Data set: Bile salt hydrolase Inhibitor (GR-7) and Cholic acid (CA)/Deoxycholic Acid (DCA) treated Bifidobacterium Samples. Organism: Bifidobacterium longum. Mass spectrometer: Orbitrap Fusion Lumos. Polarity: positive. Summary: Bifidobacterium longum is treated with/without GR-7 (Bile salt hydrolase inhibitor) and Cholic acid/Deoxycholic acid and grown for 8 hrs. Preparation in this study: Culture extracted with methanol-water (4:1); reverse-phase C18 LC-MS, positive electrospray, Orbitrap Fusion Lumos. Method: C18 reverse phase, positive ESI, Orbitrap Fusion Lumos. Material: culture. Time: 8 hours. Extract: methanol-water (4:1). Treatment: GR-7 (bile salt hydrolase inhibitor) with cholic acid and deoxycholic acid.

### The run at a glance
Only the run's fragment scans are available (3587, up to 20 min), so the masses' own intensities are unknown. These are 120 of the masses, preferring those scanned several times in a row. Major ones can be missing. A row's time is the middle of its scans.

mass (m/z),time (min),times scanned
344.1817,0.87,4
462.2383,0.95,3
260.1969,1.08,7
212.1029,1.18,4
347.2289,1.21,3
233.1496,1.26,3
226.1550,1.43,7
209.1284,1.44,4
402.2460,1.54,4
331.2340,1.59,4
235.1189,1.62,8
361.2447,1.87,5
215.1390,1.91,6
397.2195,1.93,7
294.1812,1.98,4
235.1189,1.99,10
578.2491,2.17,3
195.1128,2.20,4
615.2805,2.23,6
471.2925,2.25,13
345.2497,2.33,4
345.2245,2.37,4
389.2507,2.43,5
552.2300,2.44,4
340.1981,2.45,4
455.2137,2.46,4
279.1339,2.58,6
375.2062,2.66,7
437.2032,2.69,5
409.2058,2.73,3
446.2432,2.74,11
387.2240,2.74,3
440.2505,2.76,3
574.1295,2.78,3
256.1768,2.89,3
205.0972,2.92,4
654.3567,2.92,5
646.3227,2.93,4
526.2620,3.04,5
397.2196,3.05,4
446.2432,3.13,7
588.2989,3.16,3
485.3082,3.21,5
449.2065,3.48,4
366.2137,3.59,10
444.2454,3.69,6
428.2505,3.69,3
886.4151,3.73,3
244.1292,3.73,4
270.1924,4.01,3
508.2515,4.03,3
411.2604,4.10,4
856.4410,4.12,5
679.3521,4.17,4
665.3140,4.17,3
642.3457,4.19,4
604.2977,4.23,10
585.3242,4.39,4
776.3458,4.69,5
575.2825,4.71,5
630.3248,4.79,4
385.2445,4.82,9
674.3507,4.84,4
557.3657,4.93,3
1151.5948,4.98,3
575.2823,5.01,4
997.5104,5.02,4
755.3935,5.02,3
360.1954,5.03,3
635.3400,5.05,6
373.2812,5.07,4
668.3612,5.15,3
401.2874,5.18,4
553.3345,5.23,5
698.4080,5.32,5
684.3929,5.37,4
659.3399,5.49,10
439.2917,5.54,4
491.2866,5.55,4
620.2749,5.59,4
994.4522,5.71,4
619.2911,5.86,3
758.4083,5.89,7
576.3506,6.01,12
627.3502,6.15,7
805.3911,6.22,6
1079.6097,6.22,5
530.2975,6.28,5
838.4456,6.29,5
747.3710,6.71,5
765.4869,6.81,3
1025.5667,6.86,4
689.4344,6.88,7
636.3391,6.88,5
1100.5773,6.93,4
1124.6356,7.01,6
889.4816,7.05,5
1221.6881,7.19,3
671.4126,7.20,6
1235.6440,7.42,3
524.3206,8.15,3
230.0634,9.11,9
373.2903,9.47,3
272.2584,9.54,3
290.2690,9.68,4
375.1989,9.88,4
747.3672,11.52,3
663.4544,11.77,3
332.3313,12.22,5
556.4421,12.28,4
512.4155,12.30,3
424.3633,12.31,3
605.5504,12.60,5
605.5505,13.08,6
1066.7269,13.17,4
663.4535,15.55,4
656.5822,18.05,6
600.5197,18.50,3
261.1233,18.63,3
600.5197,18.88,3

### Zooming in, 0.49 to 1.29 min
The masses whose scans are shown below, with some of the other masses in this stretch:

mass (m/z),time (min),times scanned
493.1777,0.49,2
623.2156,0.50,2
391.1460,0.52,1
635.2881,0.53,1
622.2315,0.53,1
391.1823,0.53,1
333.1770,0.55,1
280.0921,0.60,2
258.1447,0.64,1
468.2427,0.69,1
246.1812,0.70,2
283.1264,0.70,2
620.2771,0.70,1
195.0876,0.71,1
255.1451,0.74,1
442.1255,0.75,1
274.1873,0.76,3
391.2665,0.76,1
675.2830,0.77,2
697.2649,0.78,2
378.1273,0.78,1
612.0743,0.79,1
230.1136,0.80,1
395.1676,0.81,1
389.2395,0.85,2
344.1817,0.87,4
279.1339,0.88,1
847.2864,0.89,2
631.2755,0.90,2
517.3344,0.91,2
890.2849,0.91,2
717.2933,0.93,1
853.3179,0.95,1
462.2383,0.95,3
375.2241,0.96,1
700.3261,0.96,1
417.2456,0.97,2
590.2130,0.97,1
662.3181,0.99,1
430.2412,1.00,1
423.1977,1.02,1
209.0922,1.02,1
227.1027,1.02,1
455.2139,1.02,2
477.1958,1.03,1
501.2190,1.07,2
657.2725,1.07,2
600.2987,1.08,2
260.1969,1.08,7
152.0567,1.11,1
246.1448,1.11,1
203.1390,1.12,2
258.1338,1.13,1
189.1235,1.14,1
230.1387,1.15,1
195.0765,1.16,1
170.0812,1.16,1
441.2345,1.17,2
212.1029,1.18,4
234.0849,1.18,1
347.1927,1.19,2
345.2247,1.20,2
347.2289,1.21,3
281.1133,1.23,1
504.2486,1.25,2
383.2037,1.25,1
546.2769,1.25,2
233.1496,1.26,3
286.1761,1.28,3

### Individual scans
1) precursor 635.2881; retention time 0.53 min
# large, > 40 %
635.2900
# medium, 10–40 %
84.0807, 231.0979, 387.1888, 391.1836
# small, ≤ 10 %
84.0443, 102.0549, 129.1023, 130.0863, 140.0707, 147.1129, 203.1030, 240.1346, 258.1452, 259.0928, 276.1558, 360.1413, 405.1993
By mass alone: 147.1129 C6H15N2O2+, 130.0863 C6H12NO2+, 129.1023 C6H13N2O+, 84.0807 C5H10N+, 84.0443 C4H6NO+.

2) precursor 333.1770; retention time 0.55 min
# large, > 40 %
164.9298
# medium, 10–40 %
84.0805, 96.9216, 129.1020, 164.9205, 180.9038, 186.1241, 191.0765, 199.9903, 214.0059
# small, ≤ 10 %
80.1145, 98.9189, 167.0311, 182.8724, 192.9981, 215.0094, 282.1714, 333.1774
Composition C13H25N4O6+; not identified further. A better scan would help confirm this. Some main peaks are unassigned, so the spectrum may be mixed.

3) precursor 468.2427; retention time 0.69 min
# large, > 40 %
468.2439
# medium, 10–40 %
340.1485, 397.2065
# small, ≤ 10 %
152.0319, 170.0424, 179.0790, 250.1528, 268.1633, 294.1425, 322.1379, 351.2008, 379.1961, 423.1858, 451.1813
Losses from the precursor: C2H7N to 423.1858. Tentative composition C19H35N5NaO7+.

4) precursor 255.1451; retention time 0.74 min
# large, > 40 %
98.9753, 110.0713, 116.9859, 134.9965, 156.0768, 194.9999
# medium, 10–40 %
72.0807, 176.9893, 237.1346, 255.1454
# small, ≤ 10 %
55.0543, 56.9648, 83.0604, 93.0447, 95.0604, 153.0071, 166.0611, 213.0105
Losses from the precursor: H2O to 237.1346. [M+H]+ of C11H18N4O3; a weak lead is valylhistidine, CC(C)C(N)C(=O)NC(Cc1cnc[nH]1)C(=O)O or something close to it.

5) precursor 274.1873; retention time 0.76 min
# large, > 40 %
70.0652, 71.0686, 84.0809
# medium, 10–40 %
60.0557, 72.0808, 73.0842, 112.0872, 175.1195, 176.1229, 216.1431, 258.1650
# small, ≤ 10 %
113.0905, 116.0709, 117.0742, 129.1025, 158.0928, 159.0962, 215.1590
Ion C11H24N5O3+, likely [M+H]+ of C11H23N5O3; structure open. Class: Carboxylic acids and derivatives.

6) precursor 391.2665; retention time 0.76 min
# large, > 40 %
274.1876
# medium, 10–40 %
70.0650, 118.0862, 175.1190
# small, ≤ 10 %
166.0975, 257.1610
By mass alone: 166.0975 C8H12N3O+, 118.0862 C5H12NO2+, 70.0650 C4H8N+. Formula candidates: C16H35N6O5+ 0.39.

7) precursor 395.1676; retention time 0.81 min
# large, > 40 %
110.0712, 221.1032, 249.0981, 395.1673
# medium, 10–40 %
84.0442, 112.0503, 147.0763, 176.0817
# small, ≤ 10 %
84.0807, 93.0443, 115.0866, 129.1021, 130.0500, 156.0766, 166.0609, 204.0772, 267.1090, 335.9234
Ion C16H23N6O6+, likely [M+H]+ of C16H22N6O6; structure open.
Structure candidates, most likely first:
- NC(=O)CCC(NC(=O)C(Cc1cnc[nH]1)NC(=O)C1CCC(=O)N1)C(=O)O as [M+H]+ (in silico): 17%
- NC(=O)CCC(NC(=O)C(Cc1cnc[nH]1)NC(=O)C(N)CCC(=O)O)C(=O)O as [M+H-H2O]+: 11%
- other: 72%

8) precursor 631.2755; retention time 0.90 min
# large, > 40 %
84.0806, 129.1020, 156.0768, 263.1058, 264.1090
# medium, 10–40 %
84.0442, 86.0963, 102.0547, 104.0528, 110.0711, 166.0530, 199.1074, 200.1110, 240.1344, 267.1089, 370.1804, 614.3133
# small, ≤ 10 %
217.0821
Ion C26H43N6O10S+, likely [M+H]+ of C26H42N6O10S; structure open. A better scan would help confirm this.
Structure candidates for C26H42N6O10S [M+H]+, most likely first:
- CS(=O)CCC(NC(=O)C1CCCN1C(=O)C(CCC(=O)O)NC(=O)C(CCCCN)NC(=O)C1CCC(=O)N1)C(=O)O (in silico): 17%
- other: 83%

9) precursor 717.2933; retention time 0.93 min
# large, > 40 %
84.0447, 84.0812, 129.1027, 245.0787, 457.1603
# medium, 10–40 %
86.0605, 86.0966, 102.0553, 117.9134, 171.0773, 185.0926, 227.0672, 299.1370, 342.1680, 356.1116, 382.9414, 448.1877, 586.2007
Ion C29H45N6O15+, likely [M+H]+ of C29H44N6O15; structure open. A better scan would help confirm this.

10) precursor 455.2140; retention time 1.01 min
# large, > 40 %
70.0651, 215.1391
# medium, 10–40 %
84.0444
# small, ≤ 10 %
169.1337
Ion C20H31N4O8+, likely [M+H]+ of C20H30N4O8; structure open.
Structure candidates for C20H30N4O8 [M+H]+, most likely first:
- CC(C)C(NC(=O)C1CCCN1C(=O)C(CCC(=O)O)NC(=O)C1CCC(=O)N1)C(=O)O (in silico): 20%
- other: 80%

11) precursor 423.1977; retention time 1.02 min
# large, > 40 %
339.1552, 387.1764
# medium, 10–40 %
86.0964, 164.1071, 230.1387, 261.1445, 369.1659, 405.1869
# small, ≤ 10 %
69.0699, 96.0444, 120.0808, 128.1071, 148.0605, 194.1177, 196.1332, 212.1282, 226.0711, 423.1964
Ion C17H31N2O10+, likely [M+H]+ of C17H30N2O10; structure open.
Structure candidates for C17H30N2O10 [M+H]+, most likely first:
- CC(C)CC(NCC(=O)C(O)C(O)C(O)CO)C(=O)NC(CCC(=O)O)C(=O)O (in silico): 14%
- N-Fructosyl isoleucylglutamate, CCC(C)C(NCC1(O)OCC(O)C(O)C1O)C(=O)NC(CCC(=O)O)C(=O)O: 5%
- CCC(C)C(NCC(=O)C(O)C(O)C(O)CO)C(=O)NC(CCC(=O)O)C(=O)O (in silico): 3%
- other: 78%

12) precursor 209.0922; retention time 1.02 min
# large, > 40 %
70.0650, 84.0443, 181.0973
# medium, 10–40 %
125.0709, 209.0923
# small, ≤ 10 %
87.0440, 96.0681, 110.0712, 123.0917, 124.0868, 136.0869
Composition C10H13N2O3+; not identified further.
Structure candidates, most likely first:
- 1,7-diazatricyclo[7.3.0.03,7]dodecane-2,6,8-trione, O=C1C2CCC(=O)N2C(=O)C2CCCN12 as [M+H]+: 21%
- Cyclo(Pro-Glu), O=C(O)CCC1NC(=O)C2CCCN2C1=O as [M+H-H2O]+: 10%
- PyroGlu-Pro, O=C1CCC(C(=O)N2CCCC2C(=O)O)N1 as [M+H-H2O]+: 6%
- other: 63%

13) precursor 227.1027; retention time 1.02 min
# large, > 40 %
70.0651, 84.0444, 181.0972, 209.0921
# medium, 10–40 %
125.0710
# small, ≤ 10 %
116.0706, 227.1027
Composition C10H15N2O4+; not identified further. Class: Carboxylic acids and derivatives.

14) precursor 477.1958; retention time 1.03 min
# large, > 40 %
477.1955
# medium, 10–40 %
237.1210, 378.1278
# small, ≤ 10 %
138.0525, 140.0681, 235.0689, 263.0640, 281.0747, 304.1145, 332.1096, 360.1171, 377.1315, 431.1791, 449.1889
Appears at about the same time as scan 10, and the two masses fit one molecule, C20H30N4O8, as [M+H]+ there and [M+Na]+ here. So this ion is probably C20H30N4NaO8+.
Structure candidates for C20H30N4O8 [M+Na]+, most likely first:
- CC(C)C(NC(=O)C1CCCN1C(=O)C(CCC(=O)O)NC(=O)C1CCC(=O)N1)C(=O)O (in silico): 21%
- other: 79%

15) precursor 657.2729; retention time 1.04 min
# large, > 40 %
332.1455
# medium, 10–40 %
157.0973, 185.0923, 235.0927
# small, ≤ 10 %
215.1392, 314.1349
Ion C27H41N6O13+, likely [M+H]+ of C27H40N6O13; structure open. Class: Peptidomimetics.
Structure candidates for C27H40N6O13 [M+H]+, most likely first:
- CC(C)C(NC(=O)C(CC(=O)O)NC(=O)C1CCC(=O)N1)C(=O)N1CCCC1C(=O)NC(CO)C(=O)NC(CCC(=O)O)C(=O)O (in silico): 22%
- other: 78%

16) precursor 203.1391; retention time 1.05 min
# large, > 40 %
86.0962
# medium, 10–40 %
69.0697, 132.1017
Ion C9H19N2O3+, likely [M+H]+ of C9H18N2O3; structure open. Class: Carboxylic acids and derivatives.
Structure candidates for C9H18N2O3 [M+H]+, most likely first:
- Ala-Ile, CCC(C)C(NC(=O)C(C)N)C(=O)O: 14%
- Ala-Leu, CC(C)CC(NC(=O)C(C)N)C(=O)O: 4%
- other: 82%

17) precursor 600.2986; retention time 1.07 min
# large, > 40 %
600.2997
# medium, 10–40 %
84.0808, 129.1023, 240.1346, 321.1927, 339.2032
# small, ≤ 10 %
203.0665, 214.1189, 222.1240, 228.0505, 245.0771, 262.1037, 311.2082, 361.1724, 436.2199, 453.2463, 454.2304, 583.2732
Ion C25H42N7O10+, likely [M+H]+ of C25H41N7O10; structure open. Class: Peptidomimetics.
Structure candidates for C25H41N7O10 [M+H]+, most likely first:
- CC(C)C(NC(=O)C(CCCCN)NC(=O)C1CCC(=O)N1)C(=O)NC(CC(N)=O)C(=O)NC(CCC(=O)O)C(=O)O (in silico): 13%
- other: 87%

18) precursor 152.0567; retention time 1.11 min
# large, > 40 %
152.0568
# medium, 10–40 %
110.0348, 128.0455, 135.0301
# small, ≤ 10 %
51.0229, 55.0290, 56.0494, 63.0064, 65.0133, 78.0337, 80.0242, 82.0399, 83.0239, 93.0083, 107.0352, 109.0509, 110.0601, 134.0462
Composition C5H6N5O+; not identified further. Class: Imidazopyrimidines.

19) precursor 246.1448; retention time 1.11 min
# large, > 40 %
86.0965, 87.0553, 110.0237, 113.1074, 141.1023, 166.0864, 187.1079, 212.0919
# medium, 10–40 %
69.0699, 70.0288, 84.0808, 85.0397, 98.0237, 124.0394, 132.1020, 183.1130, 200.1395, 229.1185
Ion C10H20N3O4+, likely [M+H]+ of C10H19N3O4; structure open. Class: Carboxylic acids and derivatives.
Structure candidates for C10H19N3O4 [M+H]+, most likely first:
- Asparaginyl-Isoleucine, CCC(C)C(NC(=O)C(N)CC(N)=O)C(=O)O: 18%
- Asn-Leu, CC(C)CC(NC(=O)C(N)CC(N)=O)C(=O)O: 4%
- other: 78%

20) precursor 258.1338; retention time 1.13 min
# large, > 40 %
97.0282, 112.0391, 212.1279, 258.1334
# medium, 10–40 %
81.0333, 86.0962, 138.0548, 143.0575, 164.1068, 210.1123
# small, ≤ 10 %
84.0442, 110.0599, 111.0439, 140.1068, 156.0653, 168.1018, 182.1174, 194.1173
Composition C12H20NO5+; not identified further. Class: Carboxylic acids and derivatives.

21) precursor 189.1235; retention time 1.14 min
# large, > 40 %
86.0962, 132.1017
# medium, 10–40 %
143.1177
Composition C8H17N2O3+; not identified further. Class: Carboxylic acids and derivatives. May be an in-source fragment.

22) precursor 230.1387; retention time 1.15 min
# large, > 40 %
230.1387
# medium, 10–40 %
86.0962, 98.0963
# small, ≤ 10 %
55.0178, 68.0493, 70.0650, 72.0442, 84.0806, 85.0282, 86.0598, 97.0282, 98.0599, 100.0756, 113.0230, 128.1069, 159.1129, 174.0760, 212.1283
Composition C11H20NO4+; not identified further.

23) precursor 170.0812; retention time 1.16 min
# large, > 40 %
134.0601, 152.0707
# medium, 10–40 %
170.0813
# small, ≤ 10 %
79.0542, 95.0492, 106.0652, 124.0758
Neutral formula C8H11NO3 ([M+H]+); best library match pyridoxine, SMILES Cc1ncc(CO)c(CO)c1O. Class: Organoheterocyclic compounds > Pyridines and derivatives.

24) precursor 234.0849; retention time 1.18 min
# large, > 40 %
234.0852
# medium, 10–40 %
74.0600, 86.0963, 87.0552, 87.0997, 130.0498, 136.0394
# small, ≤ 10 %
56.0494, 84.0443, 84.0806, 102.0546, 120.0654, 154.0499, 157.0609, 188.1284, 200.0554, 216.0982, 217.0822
Ion C9H13N3NaO3+, likely [M+Na]+ of C9H13N3O3; structure open. This ion alone may not settle the call.

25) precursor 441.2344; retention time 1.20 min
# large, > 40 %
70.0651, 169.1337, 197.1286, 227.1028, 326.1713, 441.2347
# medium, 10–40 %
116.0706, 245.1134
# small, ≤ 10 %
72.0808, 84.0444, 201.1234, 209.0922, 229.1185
Ion C20H33N4O7+, likely [M+H]+ of C20H32N4O7; structure open.
Structure candidates for C20H32N4O7 [M+H]+, most likely first:
- CC(C)C(NC(=O)C1CCCN1)C(=O)NC(CCC(=O)O)C(=O)N1CCCC1C(=O)O (in silico): 22%
- other: 78%

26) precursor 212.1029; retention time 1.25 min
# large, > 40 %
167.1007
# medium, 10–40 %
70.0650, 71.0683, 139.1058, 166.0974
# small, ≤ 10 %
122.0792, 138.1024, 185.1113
Appears at about the same time as scan 24, and together they fit one molecule, C9H13N3O3, as [M+Na]+ there and [M+H]+ here. The ion is then C9H14N3O3+.

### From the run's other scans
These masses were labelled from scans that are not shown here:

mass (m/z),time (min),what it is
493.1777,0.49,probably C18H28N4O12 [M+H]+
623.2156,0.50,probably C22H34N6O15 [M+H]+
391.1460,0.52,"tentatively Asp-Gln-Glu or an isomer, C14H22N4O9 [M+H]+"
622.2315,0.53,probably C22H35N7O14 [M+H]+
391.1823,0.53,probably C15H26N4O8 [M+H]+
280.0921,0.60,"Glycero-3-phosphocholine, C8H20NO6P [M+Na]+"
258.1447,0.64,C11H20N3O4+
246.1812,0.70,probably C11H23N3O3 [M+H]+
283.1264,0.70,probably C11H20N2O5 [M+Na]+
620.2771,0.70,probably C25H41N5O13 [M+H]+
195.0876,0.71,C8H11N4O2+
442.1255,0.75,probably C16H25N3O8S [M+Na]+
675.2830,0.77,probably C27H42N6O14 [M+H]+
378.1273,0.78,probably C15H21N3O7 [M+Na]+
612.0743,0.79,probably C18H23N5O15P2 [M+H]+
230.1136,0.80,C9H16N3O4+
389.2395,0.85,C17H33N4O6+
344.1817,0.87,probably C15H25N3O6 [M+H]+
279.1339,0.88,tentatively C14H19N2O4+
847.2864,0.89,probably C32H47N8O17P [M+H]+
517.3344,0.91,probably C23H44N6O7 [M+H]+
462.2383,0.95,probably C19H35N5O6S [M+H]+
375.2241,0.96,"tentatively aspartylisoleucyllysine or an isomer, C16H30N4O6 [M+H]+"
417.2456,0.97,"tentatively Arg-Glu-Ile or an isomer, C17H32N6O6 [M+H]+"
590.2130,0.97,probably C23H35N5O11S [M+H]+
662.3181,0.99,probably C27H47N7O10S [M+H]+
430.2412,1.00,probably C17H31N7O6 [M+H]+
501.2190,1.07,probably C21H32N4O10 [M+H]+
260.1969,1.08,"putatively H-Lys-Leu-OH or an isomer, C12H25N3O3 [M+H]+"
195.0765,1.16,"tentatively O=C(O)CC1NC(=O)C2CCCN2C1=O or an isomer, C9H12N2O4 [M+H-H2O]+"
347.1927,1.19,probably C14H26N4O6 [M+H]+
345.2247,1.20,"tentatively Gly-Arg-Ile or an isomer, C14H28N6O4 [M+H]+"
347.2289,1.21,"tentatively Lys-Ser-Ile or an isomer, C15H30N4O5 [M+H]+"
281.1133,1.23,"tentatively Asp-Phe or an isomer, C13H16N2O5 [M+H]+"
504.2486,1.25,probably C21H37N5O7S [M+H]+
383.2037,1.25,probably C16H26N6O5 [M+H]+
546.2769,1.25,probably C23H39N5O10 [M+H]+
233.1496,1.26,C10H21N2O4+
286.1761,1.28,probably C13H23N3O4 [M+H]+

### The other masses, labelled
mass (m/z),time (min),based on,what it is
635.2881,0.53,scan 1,unlabelled
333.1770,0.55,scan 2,probably C13H25N4O6+ (the spectrum may be mixed)
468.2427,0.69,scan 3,tentatively C19H35N5NaO7+
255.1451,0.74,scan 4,"tentatively valylhistidine or an isomer, C11H18N4O3 [M+H]+"
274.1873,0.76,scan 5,probably C11H23N5O3 [M+H]+
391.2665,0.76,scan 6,unlabelled
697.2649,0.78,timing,probably [M+Na]+ of the molecule that gives 675.2830 (C27H42N6O14)
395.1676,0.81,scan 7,probably C16H22N6O6 [M+H]+
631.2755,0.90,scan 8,probably C26H42N6O10S [M+H]+
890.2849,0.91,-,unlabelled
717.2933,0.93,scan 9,probably C29H44N6O15 [M+H]+
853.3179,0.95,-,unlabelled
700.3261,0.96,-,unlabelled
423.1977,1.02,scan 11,probably C17H30N2O10 [M+H]+
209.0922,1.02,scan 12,C10H13N2O3+
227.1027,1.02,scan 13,C10H15N2O4+
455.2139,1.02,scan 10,probably C20H30N4O8 [M+H]+
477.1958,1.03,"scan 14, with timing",probably [M+Na]+ of the molecule that gives 455.2139 (C20H30N4O8)
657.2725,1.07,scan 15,probably C27H40N6O13 [M+H]+
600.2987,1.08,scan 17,probably C25H41N7O10 [M+H]+
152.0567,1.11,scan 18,C5H6N5O+
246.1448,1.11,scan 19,probably C10H19N3O4 [M+H]+
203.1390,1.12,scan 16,probably C9H18N2O3 [M+H]+
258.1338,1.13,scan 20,C12H20NO5+
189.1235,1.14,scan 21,C8H17N2O3+
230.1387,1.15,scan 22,C11H20NO4+
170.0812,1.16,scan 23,"putatively pyridoxine, C8H11NO3 [M+H]+"
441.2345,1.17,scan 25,probably C20H32N4O7 [M+H]+
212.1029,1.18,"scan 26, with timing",probably [M+H]+ of the molecule that gives 234.0849 (C9H13N3O3)
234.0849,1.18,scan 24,probably C9H13N3O3 [M+Na]+

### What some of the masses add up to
- At 0.77 min, 2 masses probably come from one molecule, C27H42N6O14: 675.2830 [M+H]+ and 697.2649 [M+Na]+.
- At 1.02 min, 2 masses probably come from one molecule, C20H30N4O8: 455.2139 [M+H]+ and 477.1958 [M+Na]+.
- At 1.18 min, 2 masses probably come from one molecule, C9H13N3O3: 234.0849 [M+Na]+ and 212.1029 [M+H]+.